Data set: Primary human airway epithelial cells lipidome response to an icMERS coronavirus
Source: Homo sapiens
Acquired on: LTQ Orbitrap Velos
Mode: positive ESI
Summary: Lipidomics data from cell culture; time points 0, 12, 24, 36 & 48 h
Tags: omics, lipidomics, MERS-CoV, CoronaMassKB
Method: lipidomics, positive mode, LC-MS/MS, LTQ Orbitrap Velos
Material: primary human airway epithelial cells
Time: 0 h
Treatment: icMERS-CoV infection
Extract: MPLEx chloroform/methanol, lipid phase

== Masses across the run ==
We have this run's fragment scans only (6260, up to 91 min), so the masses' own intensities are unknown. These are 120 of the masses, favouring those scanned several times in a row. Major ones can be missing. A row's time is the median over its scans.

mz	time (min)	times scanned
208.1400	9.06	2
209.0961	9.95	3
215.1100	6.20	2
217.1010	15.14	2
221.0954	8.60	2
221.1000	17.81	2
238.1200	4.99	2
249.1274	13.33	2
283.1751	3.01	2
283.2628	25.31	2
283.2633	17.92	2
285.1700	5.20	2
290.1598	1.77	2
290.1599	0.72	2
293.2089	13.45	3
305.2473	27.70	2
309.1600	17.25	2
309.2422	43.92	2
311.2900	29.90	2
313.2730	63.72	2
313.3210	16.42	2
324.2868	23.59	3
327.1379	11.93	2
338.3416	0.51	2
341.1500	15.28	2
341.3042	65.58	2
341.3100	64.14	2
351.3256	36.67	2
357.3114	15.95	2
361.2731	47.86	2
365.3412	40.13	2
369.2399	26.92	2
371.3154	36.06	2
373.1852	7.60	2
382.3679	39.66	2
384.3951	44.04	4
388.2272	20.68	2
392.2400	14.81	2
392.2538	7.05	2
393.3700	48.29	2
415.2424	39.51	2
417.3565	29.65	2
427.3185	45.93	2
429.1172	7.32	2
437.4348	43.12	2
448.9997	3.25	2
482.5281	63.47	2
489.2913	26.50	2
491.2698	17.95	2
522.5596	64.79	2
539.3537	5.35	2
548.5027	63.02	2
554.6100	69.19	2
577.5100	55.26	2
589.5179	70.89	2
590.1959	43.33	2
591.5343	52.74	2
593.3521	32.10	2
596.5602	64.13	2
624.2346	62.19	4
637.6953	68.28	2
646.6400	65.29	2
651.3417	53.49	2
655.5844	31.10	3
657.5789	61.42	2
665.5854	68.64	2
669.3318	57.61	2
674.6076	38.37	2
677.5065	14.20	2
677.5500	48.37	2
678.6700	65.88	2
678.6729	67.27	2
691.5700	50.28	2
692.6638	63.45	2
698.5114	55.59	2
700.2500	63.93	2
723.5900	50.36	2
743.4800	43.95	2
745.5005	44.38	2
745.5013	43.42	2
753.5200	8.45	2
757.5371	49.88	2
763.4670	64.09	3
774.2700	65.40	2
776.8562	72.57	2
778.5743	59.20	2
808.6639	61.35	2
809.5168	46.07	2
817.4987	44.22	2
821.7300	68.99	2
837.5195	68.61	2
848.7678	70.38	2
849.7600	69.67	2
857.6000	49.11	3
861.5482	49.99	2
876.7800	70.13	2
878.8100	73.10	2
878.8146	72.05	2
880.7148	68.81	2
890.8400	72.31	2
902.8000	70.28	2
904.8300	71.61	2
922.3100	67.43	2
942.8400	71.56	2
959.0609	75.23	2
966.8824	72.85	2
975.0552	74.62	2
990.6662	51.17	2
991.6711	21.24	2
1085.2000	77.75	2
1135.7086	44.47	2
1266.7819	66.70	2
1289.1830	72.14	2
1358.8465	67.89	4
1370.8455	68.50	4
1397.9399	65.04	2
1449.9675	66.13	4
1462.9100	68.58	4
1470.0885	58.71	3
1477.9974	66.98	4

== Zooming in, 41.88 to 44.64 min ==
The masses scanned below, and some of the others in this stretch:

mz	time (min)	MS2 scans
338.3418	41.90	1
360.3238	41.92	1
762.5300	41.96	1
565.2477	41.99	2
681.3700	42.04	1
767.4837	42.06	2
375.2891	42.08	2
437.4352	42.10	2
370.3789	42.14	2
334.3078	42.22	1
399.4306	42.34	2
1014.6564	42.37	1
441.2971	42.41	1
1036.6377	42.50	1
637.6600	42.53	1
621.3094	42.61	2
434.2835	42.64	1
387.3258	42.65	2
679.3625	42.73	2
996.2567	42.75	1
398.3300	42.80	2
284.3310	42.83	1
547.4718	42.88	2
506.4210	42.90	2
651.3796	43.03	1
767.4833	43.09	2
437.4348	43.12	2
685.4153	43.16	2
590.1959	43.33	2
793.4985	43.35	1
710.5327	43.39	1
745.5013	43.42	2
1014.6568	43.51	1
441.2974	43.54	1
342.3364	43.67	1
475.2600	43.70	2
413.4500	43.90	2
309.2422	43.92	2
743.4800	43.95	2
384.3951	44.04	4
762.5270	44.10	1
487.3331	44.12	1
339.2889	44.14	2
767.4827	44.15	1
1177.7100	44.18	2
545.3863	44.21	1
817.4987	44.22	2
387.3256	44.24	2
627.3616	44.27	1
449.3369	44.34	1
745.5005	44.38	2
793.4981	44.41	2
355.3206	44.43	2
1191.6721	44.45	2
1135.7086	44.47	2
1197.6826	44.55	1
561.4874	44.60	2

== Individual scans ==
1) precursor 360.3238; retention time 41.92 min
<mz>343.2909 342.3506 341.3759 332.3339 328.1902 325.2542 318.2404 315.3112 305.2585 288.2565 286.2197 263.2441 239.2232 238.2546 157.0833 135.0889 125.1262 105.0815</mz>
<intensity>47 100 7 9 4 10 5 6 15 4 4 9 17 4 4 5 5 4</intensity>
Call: Ion formula C22H43NNaO+; adduct and structure open. This ion alone may not settle the call.

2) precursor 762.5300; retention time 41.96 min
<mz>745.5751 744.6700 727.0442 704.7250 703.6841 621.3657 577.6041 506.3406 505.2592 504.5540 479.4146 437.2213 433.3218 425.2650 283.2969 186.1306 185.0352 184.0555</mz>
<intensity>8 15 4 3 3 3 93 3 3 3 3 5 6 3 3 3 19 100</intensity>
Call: Best ion formula, uncertain: C40H77NO10P+. This ion alone may not settle the call. Some main peaks are unassigned, so the spectrum may be mixed.

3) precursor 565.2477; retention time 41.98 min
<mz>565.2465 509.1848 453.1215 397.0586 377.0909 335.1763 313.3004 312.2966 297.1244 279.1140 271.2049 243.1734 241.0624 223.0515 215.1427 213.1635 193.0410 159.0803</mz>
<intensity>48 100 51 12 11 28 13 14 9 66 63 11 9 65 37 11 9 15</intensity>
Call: Best ion formula, uncertain: C29H43O7P2+.
Peak formulas, by exact mass: 565.2465 C29H43O7P2+ (precursor); 509.1848 C25H35O7P2+; 453.1215 C21H27O7P2+; 397.0586 C17H19O7P2+; 377.0909 C15H23O7P2+; 297.1244 C15H22O4P+; 279.1140 C15H20O3P+; 271.2049 C19H27O+; 243.1734 C17H23O+; 241.0624 C11H14O4P+; 223.0515 C11H12O3P+; 215.1427 C15H19O+; 213.1635 C16H21+; 159.0803 C11H11O+

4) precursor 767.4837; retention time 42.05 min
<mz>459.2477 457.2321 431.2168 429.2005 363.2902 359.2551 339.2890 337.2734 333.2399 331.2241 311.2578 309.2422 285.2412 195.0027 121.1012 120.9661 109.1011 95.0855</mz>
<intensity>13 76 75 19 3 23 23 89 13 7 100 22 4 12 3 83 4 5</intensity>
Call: Ion C40H73NaO10P+, likely [M+Na]+ of C40H73O10P; structure open. Likely class: Glycerophospholipids.
Peak formulas, by exact mass: 339.2890 C21H39O3+; 337.2734 C21H37O3+; 311.2578 C19H35O3+; 309.2422 C19H33O3+; 285.2412 C17H33O3+; 195.0027 C3H9NaO6P+; 95.0855 C7H11+

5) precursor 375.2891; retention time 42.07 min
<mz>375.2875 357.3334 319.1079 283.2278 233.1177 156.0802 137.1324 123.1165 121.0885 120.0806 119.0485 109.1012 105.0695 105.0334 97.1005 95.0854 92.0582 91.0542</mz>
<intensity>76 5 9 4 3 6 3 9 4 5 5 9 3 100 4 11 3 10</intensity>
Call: Best ion formula, uncertain: C24H39O3+.
Peak formulas, by exact mass: 375.2875 C24H39O3+ (precursor); 283.2278 C17H31O3+; 123.1165 C9H15+; 119.0485 C8H7O+; 109.1012 C8H13+; 105.0334 C7H5O+; 97.1005 C7H13+; 95.0854 C7H11+; 91.0542 C7H7+

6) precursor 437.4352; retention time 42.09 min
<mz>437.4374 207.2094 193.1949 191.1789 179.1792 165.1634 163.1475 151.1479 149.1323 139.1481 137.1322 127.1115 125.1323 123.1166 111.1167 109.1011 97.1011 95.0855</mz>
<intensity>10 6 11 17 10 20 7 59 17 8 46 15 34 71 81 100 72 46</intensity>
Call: Ion C29H57O2+, likely [M+H]+ of C29H56O2; structure open.
Peak formulas, by exact mass: 437.4374 C29H57O2+ (precursor); 207.2094 C15H27+; 193.1949 C14H25+; 191.1789 C14H23+; 179.1792 C13H23+; 165.1634 C12H21+; 163.1475 C12H19+; 151.1479 C11H19+; 149.1323 C11H17+; 139.1481 C10H19+; 137.1322 C10H17+; 127.1115 C8H15O+; 125.1323 C9H17+; 123.1166 C9H15+; 111.1167 C8H15+; 109.1011 C8H13+; 97.1011 C7H13+; 95.0855 C7H11+

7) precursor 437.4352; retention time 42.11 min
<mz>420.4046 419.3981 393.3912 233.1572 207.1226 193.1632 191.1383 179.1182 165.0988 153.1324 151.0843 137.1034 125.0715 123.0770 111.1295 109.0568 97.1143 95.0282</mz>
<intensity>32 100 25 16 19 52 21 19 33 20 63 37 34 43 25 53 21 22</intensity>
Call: Ion formula C29H57O2+; adduct and structure open. A better scan would help confirm this. Some main peaks are unassigned, so the spectrum may be mixed.

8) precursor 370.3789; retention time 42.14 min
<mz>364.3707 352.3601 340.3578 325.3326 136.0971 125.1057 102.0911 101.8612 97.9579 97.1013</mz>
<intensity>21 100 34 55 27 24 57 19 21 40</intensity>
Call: Small ions: 136.0971 C5H14NO3+, 97.1013 C7H13+.

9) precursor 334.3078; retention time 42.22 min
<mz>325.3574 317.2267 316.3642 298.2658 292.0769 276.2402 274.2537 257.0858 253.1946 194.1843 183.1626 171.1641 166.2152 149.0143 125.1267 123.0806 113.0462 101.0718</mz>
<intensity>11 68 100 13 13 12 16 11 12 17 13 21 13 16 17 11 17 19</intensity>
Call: Small ions: 101.0718 C4H9N2O+.

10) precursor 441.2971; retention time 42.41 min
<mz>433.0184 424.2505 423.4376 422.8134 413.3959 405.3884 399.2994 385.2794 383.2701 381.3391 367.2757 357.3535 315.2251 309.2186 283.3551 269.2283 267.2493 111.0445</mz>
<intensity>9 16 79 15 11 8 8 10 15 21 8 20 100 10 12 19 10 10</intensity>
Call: Best ion formula, uncertain: C26H42NaO4+. A better scan would help confirm this.

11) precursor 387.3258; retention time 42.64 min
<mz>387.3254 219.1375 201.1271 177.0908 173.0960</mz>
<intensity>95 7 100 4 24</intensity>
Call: Best ion formula, uncertain: C26H43O2+.
Peak formulas, by exact mass: 387.3254 C26H43O2+ (precursor); 219.1375 C14H19O2+; 201.1271 C14H17O+; 173.0960 C12H13O+

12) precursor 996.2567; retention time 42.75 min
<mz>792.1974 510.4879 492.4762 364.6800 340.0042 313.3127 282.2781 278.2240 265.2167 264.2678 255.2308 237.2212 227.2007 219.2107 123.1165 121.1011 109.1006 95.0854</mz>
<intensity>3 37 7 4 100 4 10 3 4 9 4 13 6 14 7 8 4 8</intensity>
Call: Small ions: 123.1165 C9H15+, 121.1011 C9H13+, 95.0854 C7H11+.

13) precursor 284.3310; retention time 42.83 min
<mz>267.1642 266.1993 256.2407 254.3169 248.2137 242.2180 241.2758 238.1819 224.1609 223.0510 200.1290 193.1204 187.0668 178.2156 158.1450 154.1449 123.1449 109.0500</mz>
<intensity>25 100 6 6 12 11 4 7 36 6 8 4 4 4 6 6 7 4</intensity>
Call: Best ion formula, uncertain: C19H42N+. Some main peaks are unassigned, so the spectrum may be mixed.

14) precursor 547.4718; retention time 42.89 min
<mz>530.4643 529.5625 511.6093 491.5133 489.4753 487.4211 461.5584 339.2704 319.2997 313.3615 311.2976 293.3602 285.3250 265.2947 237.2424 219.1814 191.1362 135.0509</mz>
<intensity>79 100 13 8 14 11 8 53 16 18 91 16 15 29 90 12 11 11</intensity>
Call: Ion formula C35H63O4+; adduct and structure open. A better scan would help confirm this. Some main peaks are unassigned, so the spectrum may be mixed.

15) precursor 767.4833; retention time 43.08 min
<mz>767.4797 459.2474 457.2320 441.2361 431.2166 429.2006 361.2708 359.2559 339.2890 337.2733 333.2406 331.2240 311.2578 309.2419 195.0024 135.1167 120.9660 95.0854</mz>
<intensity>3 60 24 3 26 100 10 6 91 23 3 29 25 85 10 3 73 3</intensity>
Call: Ion C40H73NaO10P+, likely [M+Na]+ of C40H73O10P; structure open. Likely class: Glycerophospholipids.
Peak formulas, by exact mass: 767.4797 C40H73NaO10P+ (precursor); 339.2890 C21H39O3+; 337.2733 C21H37O3+; 331.2240 C19H32NaO3+; 311.2578 C19H35O3+; 309.2419 C19H33O3+; 195.0024 C3H9NaO6P+

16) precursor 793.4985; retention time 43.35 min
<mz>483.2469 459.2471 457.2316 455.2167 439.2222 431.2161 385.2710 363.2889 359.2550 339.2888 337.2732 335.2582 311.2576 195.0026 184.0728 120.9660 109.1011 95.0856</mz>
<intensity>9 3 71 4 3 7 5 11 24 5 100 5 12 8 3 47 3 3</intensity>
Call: Best ion formula, uncertain: C42H75NaO10P+.
Peak formulas, by exact mass: 359.2550 C21H36NaO3+; 335.2582 C21H35O3+; 311.2576 C19H35O3+; 195.0026 C3H9NaO6P+

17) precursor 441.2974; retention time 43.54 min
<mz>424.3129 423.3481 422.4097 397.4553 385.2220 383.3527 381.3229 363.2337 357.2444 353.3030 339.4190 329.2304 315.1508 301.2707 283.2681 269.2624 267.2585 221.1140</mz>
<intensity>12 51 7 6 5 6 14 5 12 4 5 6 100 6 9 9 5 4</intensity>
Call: Best ion formula, uncertain: C26H42NaO4+.

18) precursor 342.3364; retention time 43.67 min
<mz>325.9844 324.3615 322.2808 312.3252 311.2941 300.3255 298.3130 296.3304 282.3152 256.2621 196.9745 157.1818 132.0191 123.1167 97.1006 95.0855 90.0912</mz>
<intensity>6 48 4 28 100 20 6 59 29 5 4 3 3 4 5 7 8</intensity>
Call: Ion C21H44NO2+, likely [M+H]+ of C21H43NO2; structure open.
Candidates for C21H43NO2 [M+H]+, with the chance of each: CCCCCCCCCCCCCCCNC(CC(C)C)C(=O)O 14%; CCCCCCCCCCCCCCCNC(C(=O)O)C(C)CC 9%; none of these 77%
Peak formulas, by exact mass: 312.3252 C20H42NO+; 311.2941 C20H39O2+; 300.3255 C19H42NO+; 296.3304 C20H42N+; 282.3152 C19H40N+; 256.2621 C16H34NO+; 123.1167 C9H15+; 97.1006 C7H13+; 95.0855 C7H11+; 90.0912 C4H12NO+

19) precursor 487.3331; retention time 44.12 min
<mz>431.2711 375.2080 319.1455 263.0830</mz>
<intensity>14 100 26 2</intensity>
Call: Ion C30H48O3P+, likely [M+H]+ of C30H47O3P; structure open. Likely class: Benzene and substituted derivatives.
Candidates for C30H47O3P [M+H]+, with the chance of each: CCP(=O)(Oc1ccc(C(C)(C)C)cc1C(C)(C)C)Oc1ccc(C(C)(C)C)cc1C(C)(C)C (in silico) 8%; bis(2,4-ditert-butyl-6-methylphenyl) hydrogen phosphite, Cc1cc(C(C)(C)C)cc(C(C)(C)C)c1OP(O)Oc1c(C)cc(C(C)(C)C)cc1C(C)(C)C 6%; bis(2,4-ditert-butylphenyl) ethyl phosphite, CCOP(Oc1ccc(C(C)(C)C)cc1C(C)(C)C)Oc1ccc(C(C)(C)C)cc1C(C)(C)C 4%; bis(2,6-ditert-butyl-4-methylphenyl) hydrogen phosphite, Cc1cc(C(C)(C)C)c(OP(O)Oc2c(C(C)(C)C)cc(C)cc2C(C)(C)C)c(C(C)(C)C)c1 4%; none of these 78%
Peak formulas, by exact mass: 431.2711 C26H40O3P+; 375.2080 C22H32O3P+; 319.1455 C18H24O3P+

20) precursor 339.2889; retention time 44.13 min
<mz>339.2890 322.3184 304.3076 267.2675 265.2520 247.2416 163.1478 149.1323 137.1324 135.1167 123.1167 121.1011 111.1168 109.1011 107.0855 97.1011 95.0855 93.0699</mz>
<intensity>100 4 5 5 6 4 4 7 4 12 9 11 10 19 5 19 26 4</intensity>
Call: Ion formula C21H39O3+; adduct and structure open.
Peak formulas, by exact mass: 339.2890 C21H39O3+ (precursor); 267.2675 C18H35O+; 265.2520 C18H33O+; 247.2416 C18H31+; 163.1478 C12H19+; 149.1323 C11H17+; 137.1324 C10H17+; 135.1167 C10H15+; 123.1167 C9H15+; 121.1011 C9H13+; 111.1168 C8H15+; 109.1011 C8H13+; 107.0855 C8H11+; 97.1011 C7H13+; 95.0855 C7H11+; 93.0699 C7H9+

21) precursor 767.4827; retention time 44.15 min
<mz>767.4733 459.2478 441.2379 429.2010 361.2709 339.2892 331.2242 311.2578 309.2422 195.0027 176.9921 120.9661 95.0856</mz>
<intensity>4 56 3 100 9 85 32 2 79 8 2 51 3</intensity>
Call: Ion C40H73NaO10P+, likely [M+Na]+ of C40H73O10P; structure open. Likely class: Glycerophospholipids.
Peak formulas, by exact mass: 767.4733 C40H73NaO10P+ (precursor); 339.2892 C21H39O3+; 309.2422 C19H33O3+; 195.0027 C3H9NaO6P+

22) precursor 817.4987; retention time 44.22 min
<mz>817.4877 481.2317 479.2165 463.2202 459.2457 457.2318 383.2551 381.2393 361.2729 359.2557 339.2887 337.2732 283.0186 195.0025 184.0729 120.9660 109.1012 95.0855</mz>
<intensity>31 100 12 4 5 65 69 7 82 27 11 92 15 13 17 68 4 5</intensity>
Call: Best ion formula, uncertain: C44H75NaO10P+.
Peak formulas, by exact mass: 463.2202 C23H37NaO6P+; 459.2457 C21H41NaO7P+; 337.2732 C21H37O3+; 283.0186 C6H13NaO9P+; 195.0025 C3H9NaO6P+; 109.1012 C8H13+; 95.0855 C7H11+

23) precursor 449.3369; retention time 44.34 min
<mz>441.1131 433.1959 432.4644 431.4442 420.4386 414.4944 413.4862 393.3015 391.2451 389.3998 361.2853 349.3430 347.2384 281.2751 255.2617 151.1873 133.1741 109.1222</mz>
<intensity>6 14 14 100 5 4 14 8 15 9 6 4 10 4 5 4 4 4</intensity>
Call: Best ion formula, uncertain: C26H45N2O4+. A better scan would help confirm this. Some main peaks are unassigned, so the spectrum may be mixed.

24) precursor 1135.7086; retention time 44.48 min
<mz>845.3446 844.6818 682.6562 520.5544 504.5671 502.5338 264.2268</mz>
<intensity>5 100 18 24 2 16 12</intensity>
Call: Ion C57H103N2O20+, likely [M+H-H2O]+ of C57H104N2O21; structure open. A better scan would help confirm this.
Candidates for C57H104N2O21 [M+H-H2O]+, with the chance of each: GM3 d18:1/16:0, CCCCCCCCCCCCCC=CC(O)C(COC1OC(CO)C(OC2OC(CO)C(O)C(OC3(C(=O)O)CC(O)C(NC(C)=O)C(C(O)C(O)CO)O3)C2O)C(O)C1O)NC(=O)CCCCCCCCCCCCCCC 21%; none of these 79%
Peak formulas, by exact mass: 502.5338 C35H68N+

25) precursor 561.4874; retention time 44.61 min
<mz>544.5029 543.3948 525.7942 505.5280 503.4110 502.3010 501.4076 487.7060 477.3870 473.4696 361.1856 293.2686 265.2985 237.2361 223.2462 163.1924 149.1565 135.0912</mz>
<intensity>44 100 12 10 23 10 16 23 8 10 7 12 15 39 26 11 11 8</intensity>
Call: Ion formula C36H65O4+; adduct and structure open. A better scan would help confirm this. Some main peaks are unassigned, so the spectrum may be mixed.

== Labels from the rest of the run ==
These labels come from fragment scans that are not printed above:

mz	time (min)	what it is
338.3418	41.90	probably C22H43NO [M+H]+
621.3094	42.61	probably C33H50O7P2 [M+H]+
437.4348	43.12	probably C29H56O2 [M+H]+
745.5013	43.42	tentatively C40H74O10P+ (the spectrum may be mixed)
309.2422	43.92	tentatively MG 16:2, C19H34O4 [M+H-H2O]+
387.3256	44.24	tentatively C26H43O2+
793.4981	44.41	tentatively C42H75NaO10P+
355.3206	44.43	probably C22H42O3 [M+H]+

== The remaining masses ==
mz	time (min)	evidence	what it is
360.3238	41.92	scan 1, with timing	probably [M+Na]+ of the molecule that gives 338.3418 (C22H43NO)
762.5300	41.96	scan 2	tentatively C40H77NO10P+ (the spectrum may be mixed)
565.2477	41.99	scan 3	tentatively C29H43O7P2+
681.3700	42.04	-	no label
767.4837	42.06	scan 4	probably C40H73O10P [M+Na]+
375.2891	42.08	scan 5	tentatively C24H39O3+
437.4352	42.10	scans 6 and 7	probably C29H56O2 [M+H]+
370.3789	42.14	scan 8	no label
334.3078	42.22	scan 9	no label
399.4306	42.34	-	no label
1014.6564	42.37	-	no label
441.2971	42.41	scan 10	tentatively C26H42NaO4+
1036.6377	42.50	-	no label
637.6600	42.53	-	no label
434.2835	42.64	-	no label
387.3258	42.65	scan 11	tentatively C26H43O2+
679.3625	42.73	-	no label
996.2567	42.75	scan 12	no label
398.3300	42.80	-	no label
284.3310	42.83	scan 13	tentatively C19H42N+ (the spectrum may be mixed)
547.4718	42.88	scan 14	probably C35H63O4+ (the spectrum may be mixed)
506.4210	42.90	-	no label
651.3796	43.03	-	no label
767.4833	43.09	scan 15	probably C40H73O10P [M+Na]+
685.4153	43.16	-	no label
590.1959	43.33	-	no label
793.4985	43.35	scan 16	tentatively C42H75NaO10P+
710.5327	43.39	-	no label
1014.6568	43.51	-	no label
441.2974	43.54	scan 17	tentatively C26H42NaO4+
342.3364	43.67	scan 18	probably C21H43NO2 [M+H]+
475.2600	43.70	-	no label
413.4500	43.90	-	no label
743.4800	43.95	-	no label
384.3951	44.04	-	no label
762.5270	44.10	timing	probably [M+NH4]+ of the molecule that gives 767.4827 (C40H73O10P)
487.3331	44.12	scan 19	probably C30H47O3P [M+H]+
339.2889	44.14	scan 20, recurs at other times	C21H39O3+ (perhaps background, or a peak's tail)
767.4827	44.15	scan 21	probably C40H73O10P [M+Na]+
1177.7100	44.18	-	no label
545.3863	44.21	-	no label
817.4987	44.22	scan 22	tentatively C44H75NaO10P+
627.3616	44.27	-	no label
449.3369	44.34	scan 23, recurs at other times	tentatively C26H45N2O4+ (the spectrum may be mixed) (perhaps background, or a peak's tail)
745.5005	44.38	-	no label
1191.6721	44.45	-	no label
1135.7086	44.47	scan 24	probably C57H104N2O21 [M+H-H2O]+
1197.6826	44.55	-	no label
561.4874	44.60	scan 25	probably C36H65O4+ (the spectrum may be mixed)

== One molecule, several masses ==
- At 41.90 min, 2 masses probably come from one molecule, C22H43NO: 338.3418 [M+H]+ and 360.3238 [M+Na]+.
- At 44.15 min, 2 masses probably come from one molecule, C40H73O10P: 767.4827 [M+Na]+ and 762.5270 [M+NH4]+.